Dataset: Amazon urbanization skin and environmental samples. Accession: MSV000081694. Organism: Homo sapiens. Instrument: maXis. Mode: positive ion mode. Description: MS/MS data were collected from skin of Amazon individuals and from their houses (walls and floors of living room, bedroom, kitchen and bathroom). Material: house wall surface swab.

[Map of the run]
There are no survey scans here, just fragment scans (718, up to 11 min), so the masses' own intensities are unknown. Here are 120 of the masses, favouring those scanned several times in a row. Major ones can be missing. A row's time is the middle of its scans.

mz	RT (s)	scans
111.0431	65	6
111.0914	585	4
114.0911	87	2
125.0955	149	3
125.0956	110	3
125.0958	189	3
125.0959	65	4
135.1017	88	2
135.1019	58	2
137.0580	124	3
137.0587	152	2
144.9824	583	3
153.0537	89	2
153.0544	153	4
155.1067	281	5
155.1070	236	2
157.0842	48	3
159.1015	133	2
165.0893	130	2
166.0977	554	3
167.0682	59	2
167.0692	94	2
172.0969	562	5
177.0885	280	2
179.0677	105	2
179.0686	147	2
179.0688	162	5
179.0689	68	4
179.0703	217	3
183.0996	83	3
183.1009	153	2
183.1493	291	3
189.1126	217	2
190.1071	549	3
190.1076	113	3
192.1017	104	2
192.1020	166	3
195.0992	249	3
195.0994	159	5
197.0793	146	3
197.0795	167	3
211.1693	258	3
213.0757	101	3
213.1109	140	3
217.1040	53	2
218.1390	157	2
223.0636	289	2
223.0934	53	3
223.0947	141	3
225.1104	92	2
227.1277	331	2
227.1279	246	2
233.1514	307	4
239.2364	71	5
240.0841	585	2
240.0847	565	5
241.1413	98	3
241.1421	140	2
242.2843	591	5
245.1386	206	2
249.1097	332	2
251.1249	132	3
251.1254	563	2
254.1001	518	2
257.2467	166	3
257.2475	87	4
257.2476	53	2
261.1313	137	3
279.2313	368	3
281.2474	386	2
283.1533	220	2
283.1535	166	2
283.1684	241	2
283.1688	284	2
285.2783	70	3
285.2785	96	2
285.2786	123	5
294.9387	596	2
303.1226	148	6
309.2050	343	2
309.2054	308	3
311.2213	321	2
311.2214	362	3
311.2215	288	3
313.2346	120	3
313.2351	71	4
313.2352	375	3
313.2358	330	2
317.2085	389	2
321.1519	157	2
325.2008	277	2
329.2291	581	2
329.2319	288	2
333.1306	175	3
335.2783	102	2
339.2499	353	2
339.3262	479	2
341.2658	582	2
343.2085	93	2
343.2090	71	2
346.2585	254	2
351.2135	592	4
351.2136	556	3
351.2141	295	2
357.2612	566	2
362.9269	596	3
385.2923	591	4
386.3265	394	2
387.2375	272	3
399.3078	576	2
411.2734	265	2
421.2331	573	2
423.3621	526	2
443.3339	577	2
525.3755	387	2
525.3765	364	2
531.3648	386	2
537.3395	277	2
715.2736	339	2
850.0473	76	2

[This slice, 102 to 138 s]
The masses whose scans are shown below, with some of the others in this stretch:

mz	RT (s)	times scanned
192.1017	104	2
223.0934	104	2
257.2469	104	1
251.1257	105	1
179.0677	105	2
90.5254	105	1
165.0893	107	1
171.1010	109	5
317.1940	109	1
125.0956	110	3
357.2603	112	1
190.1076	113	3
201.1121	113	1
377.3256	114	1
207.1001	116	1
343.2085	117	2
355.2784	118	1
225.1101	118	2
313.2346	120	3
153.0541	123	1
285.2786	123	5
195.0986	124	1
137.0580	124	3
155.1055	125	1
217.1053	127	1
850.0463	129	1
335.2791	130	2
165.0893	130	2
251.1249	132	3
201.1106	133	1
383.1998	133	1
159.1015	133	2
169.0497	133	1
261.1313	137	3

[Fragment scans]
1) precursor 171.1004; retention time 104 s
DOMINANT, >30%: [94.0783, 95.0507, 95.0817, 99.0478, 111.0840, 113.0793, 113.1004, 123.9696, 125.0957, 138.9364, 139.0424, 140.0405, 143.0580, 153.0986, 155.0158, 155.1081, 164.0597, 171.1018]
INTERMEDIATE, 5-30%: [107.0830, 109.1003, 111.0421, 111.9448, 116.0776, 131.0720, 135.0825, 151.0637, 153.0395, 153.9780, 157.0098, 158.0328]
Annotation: The ion is C9H15O3+. A better scan would help confirm this. Some main peaks are unassigned, so the spectrum may be mixed.

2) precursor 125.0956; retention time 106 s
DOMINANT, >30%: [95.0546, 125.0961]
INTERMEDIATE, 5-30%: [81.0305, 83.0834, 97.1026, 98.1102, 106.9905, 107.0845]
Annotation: Best ion formula, uncertain: C8H13O+. A better scan would help confirm this.

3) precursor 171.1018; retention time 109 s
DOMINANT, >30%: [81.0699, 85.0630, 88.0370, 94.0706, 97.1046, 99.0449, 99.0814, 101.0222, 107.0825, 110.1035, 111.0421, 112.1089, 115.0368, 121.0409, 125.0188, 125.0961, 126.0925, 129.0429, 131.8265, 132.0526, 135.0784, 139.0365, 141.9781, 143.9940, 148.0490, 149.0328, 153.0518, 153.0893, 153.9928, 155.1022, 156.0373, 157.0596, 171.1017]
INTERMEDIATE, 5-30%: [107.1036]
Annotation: Ion C9H15O3+, likely [M+H]+ of C9H14O3; structure open. Some main peaks are unassigned, so the spectrum may be mixed.

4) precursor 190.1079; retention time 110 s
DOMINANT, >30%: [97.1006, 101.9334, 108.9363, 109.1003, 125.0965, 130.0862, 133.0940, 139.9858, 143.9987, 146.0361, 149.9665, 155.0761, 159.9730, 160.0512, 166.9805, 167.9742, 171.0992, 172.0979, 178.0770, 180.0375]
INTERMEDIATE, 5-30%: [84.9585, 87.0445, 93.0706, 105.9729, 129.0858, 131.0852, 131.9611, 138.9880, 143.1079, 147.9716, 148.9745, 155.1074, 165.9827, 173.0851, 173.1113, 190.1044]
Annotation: Best ion formula, uncertain: C8H16NO4+. Some main peaks are unassigned, so the spectrum may be mixed.

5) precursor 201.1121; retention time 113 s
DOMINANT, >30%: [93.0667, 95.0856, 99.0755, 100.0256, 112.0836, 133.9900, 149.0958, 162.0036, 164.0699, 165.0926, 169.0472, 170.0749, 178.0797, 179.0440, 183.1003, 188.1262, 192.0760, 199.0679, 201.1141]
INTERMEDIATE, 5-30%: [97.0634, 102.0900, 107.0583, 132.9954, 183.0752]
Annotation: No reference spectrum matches. No confident formula. Precursor loses H2O to 183.1003. Small ions: 95.0856 C7H11+.

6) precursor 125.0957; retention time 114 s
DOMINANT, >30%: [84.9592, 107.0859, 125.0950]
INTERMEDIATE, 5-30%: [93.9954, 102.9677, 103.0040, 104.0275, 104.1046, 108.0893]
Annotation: Best ion formula, uncertain: C8H13O+. A better scan would help confirm this.

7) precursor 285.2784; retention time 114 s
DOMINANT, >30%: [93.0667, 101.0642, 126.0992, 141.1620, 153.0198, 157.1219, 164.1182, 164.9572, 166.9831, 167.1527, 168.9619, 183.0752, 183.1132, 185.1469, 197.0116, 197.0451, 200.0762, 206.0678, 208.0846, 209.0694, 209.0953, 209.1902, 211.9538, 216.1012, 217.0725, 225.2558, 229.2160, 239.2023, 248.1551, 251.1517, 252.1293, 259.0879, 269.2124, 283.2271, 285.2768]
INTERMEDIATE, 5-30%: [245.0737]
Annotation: Best ion formula, uncertain: C18H37O2+. Some main peaks are unassigned, so the spectrum may be mixed.

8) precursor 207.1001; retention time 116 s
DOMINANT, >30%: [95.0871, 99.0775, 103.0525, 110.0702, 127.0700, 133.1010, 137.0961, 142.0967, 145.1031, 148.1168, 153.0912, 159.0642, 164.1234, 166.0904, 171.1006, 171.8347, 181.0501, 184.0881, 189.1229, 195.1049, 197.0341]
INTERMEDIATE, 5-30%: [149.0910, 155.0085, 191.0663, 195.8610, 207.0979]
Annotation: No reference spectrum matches. No confident formula. Small ions: 133.1010 C10H13+.

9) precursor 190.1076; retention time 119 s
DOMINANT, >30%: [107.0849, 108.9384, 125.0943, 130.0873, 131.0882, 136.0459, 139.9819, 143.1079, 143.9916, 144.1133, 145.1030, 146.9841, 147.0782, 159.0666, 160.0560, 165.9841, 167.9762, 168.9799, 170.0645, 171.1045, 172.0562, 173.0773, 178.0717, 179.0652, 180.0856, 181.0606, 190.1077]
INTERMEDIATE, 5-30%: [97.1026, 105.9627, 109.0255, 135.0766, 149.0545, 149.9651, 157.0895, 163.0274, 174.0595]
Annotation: Best ion formula, uncertain: C8H16NO4+. Some main peaks are unassigned, so the spectrum may be mixed.

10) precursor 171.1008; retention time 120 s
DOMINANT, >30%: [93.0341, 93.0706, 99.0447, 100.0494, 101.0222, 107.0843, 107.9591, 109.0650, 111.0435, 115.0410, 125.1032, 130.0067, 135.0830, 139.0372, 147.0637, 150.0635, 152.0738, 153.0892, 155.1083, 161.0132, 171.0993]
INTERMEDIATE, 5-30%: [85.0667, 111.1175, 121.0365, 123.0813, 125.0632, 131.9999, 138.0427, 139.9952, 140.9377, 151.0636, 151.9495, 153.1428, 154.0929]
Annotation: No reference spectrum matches. No confident formula. Precursor loses H2O to 153.0892, CH2O2 + H2O to 107.0843. Small ions: 123.0813 C8H11O+, 111.1175 C8H15+, 100.0494 C3H6N3O+, 99.0447 C5H7O2+, 93.0706 C7H9+.

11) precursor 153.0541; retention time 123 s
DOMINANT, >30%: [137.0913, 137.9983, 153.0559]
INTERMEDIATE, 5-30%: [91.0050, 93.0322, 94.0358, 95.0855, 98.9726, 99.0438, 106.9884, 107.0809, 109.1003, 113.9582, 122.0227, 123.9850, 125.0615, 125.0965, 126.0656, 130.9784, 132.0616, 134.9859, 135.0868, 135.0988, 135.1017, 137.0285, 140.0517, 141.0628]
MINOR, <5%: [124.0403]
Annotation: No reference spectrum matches. No confident formula. Precursor loses C2H4O2 to 93.0322. Small ions: 124.0403 C6H6NO2+, 107.0809 C3H11N2O2+.

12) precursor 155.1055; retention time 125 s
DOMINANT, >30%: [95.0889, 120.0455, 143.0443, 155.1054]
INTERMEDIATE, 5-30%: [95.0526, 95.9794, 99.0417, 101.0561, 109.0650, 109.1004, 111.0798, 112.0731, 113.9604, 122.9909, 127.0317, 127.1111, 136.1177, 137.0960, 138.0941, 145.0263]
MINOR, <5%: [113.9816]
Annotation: Best ion formula, uncertain: C9H15O2+. A better scan would help confirm this. Some main peaks are unassigned, so the spectrum may be mixed.

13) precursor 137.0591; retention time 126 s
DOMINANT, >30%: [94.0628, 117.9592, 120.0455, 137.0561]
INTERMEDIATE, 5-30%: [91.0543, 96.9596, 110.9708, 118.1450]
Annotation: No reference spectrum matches. No confident formula. Precursor loses CH2O2 to 91.0543. Small ions: 91.0543 C7H7+. Often a marker: 91.0543 (benzyl or tropylium); isomers are possible.

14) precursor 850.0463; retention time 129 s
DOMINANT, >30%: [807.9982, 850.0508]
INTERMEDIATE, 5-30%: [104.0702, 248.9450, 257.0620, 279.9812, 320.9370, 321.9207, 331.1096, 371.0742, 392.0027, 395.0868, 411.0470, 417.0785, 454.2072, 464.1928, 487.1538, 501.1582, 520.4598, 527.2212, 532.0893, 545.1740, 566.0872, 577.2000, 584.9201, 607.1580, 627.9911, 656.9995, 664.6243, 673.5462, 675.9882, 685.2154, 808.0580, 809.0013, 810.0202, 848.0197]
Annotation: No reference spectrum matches. No confident formula. Precursor loses C3H6 to 807.9982. Small ions: 104.0702 C4H10NO2+.

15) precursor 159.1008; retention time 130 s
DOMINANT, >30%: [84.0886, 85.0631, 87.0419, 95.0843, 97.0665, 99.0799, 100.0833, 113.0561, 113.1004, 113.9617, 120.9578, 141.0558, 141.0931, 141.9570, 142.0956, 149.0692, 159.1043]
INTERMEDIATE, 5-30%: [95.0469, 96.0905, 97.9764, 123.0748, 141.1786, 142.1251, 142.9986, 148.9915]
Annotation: The ion is C8H15O3+. A better scan would help confirm this. Some main peaks are unassigned, so the spectrum may be mixed.

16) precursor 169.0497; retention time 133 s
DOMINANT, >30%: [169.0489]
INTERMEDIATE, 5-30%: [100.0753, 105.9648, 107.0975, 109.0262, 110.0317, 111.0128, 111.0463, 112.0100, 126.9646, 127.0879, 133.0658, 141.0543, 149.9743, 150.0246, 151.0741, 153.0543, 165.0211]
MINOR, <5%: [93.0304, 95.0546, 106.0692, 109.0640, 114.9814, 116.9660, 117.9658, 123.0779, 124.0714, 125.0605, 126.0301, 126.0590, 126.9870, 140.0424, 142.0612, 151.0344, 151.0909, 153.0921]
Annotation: The ion is C8H9O4+.

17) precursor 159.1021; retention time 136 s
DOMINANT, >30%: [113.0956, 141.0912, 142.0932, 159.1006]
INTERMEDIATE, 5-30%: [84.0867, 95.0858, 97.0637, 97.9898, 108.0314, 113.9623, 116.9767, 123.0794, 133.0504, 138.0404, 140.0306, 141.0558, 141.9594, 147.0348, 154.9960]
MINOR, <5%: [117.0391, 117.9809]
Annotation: Ion C8H15O3+, likely [M+H]+ of C8H14O3; structure open.

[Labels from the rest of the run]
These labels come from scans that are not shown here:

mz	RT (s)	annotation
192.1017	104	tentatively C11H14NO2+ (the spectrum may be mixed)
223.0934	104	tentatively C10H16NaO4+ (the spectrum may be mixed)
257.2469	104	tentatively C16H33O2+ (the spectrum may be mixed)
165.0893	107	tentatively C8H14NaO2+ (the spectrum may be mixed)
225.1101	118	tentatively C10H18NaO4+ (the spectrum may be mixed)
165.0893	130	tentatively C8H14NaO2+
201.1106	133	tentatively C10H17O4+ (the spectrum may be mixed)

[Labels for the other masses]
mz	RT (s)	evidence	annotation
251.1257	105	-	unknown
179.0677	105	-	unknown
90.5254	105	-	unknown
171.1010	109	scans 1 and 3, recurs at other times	probably C9H14O3 [M+H]+ (the spectrum may be mixed) (perhaps background, or a peak's tail)
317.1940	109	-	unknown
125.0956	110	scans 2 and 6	tentatively C8H13O+
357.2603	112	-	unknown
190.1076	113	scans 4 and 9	tentatively C8H16NO4+ (the spectrum may be mixed)
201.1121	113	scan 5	unknown
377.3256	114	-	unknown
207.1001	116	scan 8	unknown
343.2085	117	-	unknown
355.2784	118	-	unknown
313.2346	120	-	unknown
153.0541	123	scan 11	unknown
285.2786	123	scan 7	tentatively C18H37O2+ (the spectrum may be mixed)
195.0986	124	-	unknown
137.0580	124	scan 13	unknown
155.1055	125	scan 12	tentatively C9H15O2+ (the spectrum may be mixed)
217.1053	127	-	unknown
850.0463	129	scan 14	unknown
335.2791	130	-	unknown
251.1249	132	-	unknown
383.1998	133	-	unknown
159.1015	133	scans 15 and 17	probably C8H14O3 [M+H]+
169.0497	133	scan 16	probably C8H9O4+
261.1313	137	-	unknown